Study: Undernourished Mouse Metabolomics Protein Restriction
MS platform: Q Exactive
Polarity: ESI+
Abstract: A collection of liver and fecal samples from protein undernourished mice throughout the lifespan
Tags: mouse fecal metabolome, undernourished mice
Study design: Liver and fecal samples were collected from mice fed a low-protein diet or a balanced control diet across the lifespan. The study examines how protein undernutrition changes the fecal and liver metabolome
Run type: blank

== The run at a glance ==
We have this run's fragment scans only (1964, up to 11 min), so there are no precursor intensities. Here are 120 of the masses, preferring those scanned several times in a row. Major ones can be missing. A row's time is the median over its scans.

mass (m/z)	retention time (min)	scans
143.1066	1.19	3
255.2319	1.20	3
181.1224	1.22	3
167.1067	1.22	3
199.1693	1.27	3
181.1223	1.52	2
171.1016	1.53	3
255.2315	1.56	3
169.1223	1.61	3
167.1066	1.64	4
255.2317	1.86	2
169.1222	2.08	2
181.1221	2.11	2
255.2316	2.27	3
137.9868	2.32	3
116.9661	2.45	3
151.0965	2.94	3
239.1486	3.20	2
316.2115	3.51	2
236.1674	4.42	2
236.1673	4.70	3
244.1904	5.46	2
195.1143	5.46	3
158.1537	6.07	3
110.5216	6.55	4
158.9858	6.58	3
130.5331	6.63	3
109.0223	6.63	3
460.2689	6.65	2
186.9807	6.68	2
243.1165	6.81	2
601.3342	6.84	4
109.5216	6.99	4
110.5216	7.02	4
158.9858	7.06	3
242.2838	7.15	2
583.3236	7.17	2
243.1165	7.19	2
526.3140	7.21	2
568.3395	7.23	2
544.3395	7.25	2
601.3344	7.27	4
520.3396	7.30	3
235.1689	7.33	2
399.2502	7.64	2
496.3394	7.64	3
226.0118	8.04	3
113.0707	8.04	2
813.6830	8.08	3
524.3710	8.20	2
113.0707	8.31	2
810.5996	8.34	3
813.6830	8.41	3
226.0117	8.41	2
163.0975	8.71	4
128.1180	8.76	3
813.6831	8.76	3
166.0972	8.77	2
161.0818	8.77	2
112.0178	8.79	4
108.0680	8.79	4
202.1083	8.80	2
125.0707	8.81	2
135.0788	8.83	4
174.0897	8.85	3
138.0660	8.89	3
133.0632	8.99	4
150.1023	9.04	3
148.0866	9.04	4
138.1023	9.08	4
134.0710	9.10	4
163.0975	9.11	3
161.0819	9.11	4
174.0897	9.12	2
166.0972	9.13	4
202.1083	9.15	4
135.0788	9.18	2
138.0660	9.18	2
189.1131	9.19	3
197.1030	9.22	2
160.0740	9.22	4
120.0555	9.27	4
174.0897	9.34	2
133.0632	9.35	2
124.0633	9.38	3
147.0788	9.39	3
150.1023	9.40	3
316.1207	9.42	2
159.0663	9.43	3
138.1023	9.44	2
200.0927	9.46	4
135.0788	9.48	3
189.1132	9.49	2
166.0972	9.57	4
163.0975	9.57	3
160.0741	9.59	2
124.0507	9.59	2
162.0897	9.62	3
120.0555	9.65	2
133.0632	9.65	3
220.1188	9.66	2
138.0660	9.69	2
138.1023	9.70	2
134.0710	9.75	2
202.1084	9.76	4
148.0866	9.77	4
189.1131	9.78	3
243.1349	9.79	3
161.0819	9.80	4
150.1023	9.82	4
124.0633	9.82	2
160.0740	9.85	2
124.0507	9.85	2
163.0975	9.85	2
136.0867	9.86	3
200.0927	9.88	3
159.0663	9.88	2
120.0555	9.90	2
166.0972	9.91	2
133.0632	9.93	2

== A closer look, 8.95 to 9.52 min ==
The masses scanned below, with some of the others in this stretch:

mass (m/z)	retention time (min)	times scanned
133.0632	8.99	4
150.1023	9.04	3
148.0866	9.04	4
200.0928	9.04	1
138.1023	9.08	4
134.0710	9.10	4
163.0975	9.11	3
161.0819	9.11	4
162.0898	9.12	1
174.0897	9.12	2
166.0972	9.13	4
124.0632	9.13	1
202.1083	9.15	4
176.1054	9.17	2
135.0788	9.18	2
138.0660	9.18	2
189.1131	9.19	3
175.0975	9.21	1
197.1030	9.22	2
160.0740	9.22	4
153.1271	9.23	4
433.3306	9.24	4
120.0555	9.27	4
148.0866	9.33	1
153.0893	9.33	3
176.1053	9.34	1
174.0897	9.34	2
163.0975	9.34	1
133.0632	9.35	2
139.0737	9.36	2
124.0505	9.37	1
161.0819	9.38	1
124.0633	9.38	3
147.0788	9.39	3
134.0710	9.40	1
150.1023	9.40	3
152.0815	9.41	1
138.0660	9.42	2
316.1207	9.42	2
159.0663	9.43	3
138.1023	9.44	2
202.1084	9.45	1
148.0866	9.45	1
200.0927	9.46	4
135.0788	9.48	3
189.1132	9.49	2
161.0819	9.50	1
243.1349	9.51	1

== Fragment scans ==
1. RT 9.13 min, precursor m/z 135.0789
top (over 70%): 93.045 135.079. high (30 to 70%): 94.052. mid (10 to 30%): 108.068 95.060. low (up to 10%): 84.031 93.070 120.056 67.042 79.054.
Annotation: Precursor loses HCN to 108.068. Fragments with one fitting formula: 95.060 C5H7N2+, 93.070 C7H9+, 93.045 C5H5N2+. No formula scored well. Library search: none.

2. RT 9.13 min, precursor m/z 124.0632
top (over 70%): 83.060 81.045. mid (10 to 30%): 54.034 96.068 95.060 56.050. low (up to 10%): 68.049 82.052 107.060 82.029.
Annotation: Precursor loses CO to 96.068. Fragments with one fitting formula: 95.060 C5H7N2+, 83.060 C4H7N2+, 81.045 C4H5N2+, 68.049 C4H6N+, 56.050 C3H6N+, 54.034 C3H4N+. No formula scored well. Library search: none.

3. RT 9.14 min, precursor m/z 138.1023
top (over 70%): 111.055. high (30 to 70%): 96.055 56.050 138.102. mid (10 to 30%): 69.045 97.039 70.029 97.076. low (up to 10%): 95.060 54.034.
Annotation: C7H12N3+; most likely C7H11N3 as [M+H]+. No structure assigned. Estimated probability 0.85.
Structure candidates for C7H11N3 [M+H]+, most likely first: Isaxonine, CC(C)Nc1ncccn1 0.07; N'-(ethenyliminomethyl)-N-ethylideneethanimidamide, C=CN=CN=C(C)N=CC 0.04; none of these 0.89
Peaks: 54.034 C3H4N+ loss of C4H8N2; 56.050 C3H6N+ loss of C4H6N2; 69.045 C3H5N2+ loss of C4H7N; 95.060 C5H7N2+ loss of C2H5N; 96.055 C4H6N3+ loss of C3H6; 97.076 C5H9N2+ loss of C2H3N; 138.102 C7H12N3+ (precursor)

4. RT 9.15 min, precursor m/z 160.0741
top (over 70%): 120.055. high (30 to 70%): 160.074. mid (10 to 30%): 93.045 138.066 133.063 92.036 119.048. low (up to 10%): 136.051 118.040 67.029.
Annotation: Precursor loses HCN to 133.063. Fragments with one fitting formula: 120.055 C6H6N3+, 118.040 C6H4N3+, 93.045 C5H5N2+. No formula scored well. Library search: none.

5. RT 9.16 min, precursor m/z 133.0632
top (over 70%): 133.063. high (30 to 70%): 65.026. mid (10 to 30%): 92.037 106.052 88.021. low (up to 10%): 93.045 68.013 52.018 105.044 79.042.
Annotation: Precursor loses HCN to 106.052. Fragments with one fitting formula: 105.044 C6H5N2+, 93.045 C5H5N2+. No formula scored well. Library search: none.

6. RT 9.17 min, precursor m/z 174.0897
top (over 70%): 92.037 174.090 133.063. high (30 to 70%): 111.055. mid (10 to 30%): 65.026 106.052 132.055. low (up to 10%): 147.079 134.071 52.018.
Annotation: Fragments with one fitting formula: 134.071 C7H8N3+, 132.055 C7H6N3+. No formula scored well. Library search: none.

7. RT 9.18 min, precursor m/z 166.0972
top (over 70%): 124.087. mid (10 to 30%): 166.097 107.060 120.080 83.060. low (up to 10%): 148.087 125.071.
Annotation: C8H12N3O+; most likely C8H11N3O as [M+H]+. No structure assigned. Estimated probability 0.84.
Peaks: 83.060 C4H7N2+ loss of C4H5NO; 107.060 C6H7N2+ loss of C2H5NO; 124.087 C6H10N3+ loss of C2H2O; 148.087 C8H10N3+ loss of H2O; 166.097 C8H12N3O+ (precursor)

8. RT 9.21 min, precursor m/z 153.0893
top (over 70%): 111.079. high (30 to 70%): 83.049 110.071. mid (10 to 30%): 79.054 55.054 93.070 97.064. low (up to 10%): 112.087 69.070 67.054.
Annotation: Composition C9H13O2+; not identified further. Much of the strong signal is not assigned to this ion.

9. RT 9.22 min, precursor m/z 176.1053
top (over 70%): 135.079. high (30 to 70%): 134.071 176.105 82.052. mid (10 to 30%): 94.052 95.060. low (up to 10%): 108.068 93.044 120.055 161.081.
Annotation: Fragments with one fitting formula: 134.071 C7H8N3+, 120.055 C6H6N3+. No formula scored well. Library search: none.

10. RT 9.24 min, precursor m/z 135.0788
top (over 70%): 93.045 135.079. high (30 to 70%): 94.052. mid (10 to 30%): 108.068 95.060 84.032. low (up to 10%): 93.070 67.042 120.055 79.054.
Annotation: Precursor loses HCN to 108.068. Fragments with one fitting formula: 120.055 C6H6N3+, 95.060 C5H7N2+, 93.070 C7H9+, 93.045 C5H5N2+, 79.054 C6H7+. No formula scored well. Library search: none.

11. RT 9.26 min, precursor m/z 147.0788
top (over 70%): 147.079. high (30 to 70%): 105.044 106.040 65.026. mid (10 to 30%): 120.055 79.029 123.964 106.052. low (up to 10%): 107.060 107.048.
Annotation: Fragments with one fitting formula: 120.055 C6H6N3+, 107.060 C6H7N2+, 106.040 C5H4N3+, 105.044 C6H5N2+, 79.029 C4H3N2+. No formula scored well. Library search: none.

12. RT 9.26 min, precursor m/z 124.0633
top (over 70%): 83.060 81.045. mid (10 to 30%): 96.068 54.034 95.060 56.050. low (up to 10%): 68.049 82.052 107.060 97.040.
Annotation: Precursor loses CO to 96.068. Fragments with one fitting formula: 95.060 C5H7N2+, 83.060 C4H7N2+, 81.045 C4H5N2+, 68.049 C4H6N+, 56.050 C3H6N+, 54.034 C3H4N+. No formula scored well. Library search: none.

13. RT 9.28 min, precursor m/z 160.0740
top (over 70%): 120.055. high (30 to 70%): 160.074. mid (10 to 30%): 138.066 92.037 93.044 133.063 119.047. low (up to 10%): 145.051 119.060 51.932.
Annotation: Precursor loses HCN to 133.063. Fragments with one fitting formula: 120.055 C6H6N3+, 93.044 C5H5N2+. No formula scored well. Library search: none.

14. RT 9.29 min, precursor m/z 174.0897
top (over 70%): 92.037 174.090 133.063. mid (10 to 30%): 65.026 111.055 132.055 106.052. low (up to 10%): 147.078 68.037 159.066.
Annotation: Fragments with one fitting formula: 132.055 C7H6N3+. No formula scored well. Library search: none.

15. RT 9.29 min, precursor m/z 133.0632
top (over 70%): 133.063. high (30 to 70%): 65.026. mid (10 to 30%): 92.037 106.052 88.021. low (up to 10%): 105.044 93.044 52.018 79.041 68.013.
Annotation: Precursor loses HCN to 106.052. Fragments with one fitting formula: 105.044 C6H5N2+, 93.044 C5H5N2+. No formula scored well. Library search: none.

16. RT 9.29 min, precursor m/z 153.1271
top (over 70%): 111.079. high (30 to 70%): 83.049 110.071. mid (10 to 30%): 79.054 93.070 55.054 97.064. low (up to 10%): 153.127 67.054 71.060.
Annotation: Composition C10H17O+; not identified further. Much of the strong signal is not assigned to this ion.

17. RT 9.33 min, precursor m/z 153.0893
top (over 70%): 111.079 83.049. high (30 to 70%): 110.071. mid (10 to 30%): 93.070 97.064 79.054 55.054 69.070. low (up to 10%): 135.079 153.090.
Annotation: Composition C9H13O2+; not identified further. Estimated probability 0.92.
Peaks: 55.054 C4H7+ loss of C5H6O2; 69.070 C5H9+ loss of C4H4O2; 79.054 C6H7+ loss of C3H6O2; 83.049 C5H7O+ loss of C4H6O; 93.070 C7H9+ loss of C2H4O2; 97.064 C6H9O+ loss of C3H4O; 153.090 C9H13O2+ (precursor)

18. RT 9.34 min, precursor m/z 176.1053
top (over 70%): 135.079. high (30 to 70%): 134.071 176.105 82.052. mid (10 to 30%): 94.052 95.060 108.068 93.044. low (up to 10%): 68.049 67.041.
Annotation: Fragments with one fitting formula: 134.071 C7H8N3+, 68.049 C4H6N+. No formula scored well. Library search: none.

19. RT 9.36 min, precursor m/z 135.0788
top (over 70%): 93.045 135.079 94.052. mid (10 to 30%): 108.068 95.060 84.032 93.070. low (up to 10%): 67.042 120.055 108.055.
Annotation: Precursor loses HCN to 108.068. Fragments with one fitting formula: 120.055 C6H6N3+, 95.060 C5H7N2+, 93.070 C7H9+, 93.045 C5H5N2+. No formula scored well. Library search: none.

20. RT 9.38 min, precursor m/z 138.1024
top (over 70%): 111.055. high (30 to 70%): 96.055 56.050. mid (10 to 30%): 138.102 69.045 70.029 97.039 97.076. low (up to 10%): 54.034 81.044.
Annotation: C7H12N3+; most likely C7H11N3 as [M+H]+. No structure assigned.

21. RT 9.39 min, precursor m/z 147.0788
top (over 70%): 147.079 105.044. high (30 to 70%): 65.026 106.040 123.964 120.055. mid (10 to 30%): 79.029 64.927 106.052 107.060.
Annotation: Fragments with one fitting formula: 120.055 C6H6N3+, 107.060 C6H7N2+, 106.040 C5H4N3+, 105.044 C6H5N2+, 79.029 C4H3N2+. No formula scored well. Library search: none.

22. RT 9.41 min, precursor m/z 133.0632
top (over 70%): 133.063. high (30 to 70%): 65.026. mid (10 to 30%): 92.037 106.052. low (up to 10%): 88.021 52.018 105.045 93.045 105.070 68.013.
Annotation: Precursor loses HCN to 106.052. Fragments with one fitting formula: 105.070 C8H9+, 105.045 C6H5N2+, 93.045 C5H5N2+. No formula scored well. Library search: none.

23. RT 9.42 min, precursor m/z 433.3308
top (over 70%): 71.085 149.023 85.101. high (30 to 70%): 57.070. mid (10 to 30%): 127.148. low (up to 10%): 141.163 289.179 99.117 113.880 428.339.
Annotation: C27H45O4+; most likely C27H44O4 as [M+H]+. No structure assigned. Estimated probability 0.90. Class: Benzene and substituted derivatives.
Structure candidates for C27H44O4 [M+H]+, most likely first: CC(C)CCCCCCCOC(=O)c1ccccc1C(=O)OCCCCCCC(C)C 0.14; 2-O-decyl 1-O-nonyl benzene-1,2-dicarboxylate, CCCCCCCCCCOC(=O)c1ccccc1C(=O)OCCCCCCCCC 0.09; none of these 0.77
Peaks: 57.070 C4H9+; 71.085 C5H11+; 85.101 C6H13+; 99.117 C7H15+; 127.148 C9H19+; 141.163 C10H21+; 149.023 C8H5O3+; 289.179 C18H25O3+

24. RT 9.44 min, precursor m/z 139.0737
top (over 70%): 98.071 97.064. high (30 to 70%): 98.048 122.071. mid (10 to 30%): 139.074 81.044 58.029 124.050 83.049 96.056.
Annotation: Precursor loses C2H2O to 97.064. Fragments with one fitting formula: 124.050 C5H6N3O+, 122.071 C6H8N3+, 98.071 C4H8N3+, 83.049 C5H7O+, 81.044 C4H5N2+. No formula scored well. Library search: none.

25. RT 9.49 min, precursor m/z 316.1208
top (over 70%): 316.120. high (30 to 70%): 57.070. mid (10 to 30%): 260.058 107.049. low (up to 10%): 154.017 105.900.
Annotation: Tentatively Bumetrizole, Cc1cc(-n2nc3ccc(Cl)cc3n2)c(O)c(C(C)(C)C)c1 (C17H18ClN3O, [M+H]+). Estimated probability 0.58.
Structure candidates for C17H18ClN3O [M+H]+, most likely first: Bumetrizole, Cc1cc(-n2nc3ccc(Cl)cc3n2)c(O)c(C(C)(C)C)c1 0.58; Cc1cc(-n2n3c4ccc(Cl)cc4n23)c(O)c(C(C)(C)C)c1 0.06; 2-tert-butyl-3-(5-chlorobenzotriazol-2-yl)-5-methylphenol, Cc1cc(O)c(C(C)(C)C)c(-n2nc3ccc(Cl)cc3n2)c1 0.04; 4-tert-butyl-2-(5-chlorobenzotriazol-2-yl)-6-methylphenol, Cc1cc(C(C)(C)C)cc(-n2nc3ccc(Cl)cc3n2)c1O 0.03; none of these 0.29
Peaks: 57.070 C4H9+; 107.049 C7H7O+; 154.017 C6H5ClN3+; 260.058 C13H11ClN3O+ loss of C4H8; 316.120 C17H19ClN3O+ (precursor)

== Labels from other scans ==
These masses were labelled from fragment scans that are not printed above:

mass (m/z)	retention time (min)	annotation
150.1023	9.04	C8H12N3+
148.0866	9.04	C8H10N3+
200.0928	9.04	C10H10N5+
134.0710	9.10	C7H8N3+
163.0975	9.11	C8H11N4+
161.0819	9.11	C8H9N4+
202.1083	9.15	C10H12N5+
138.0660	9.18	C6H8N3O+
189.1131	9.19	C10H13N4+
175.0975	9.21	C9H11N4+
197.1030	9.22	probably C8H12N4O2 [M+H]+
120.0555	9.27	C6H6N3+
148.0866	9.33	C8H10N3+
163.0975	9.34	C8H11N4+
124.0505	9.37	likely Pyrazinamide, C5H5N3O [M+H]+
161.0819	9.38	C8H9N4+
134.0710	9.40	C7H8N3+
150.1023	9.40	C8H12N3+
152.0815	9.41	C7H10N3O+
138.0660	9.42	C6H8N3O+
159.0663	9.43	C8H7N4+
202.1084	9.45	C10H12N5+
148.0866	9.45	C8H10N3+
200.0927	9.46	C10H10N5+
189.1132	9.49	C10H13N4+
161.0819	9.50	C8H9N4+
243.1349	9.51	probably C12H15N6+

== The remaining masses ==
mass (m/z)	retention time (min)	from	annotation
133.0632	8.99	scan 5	unknown
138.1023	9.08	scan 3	probably C7H11N3 [M+H]+
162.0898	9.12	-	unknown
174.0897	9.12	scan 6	unknown
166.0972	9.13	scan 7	probably C8H11N3O [M+H]+
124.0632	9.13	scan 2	unknown
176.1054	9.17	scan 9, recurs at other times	unknown (perhaps background, or a peak's tail)
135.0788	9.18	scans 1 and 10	unknown
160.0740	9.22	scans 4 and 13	unknown
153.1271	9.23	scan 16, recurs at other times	probably C10H17O+ (the spectrum may be mixed) (perhaps background, or a peak's tail)
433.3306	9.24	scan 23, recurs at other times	probably C27H44O4 [M+H]+ (perhaps background, or a peak's tail)
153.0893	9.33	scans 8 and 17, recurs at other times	probably C9H13O2+ (the spectrum may be mixed) (perhaps background, or a peak's tail)
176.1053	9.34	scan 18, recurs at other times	unknown (perhaps background, or a peak's tail)
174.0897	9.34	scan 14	unknown
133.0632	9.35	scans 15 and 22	unknown
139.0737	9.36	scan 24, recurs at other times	unknown (perhaps background, or a peak's tail)
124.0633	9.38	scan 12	unknown
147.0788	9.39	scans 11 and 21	unknown
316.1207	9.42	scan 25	tentatively Bumetrizole, C17H18ClN3O [M+H]+, usually a lab contaminant
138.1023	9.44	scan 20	probably C7H11N3 [M+H]+
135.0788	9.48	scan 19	unknown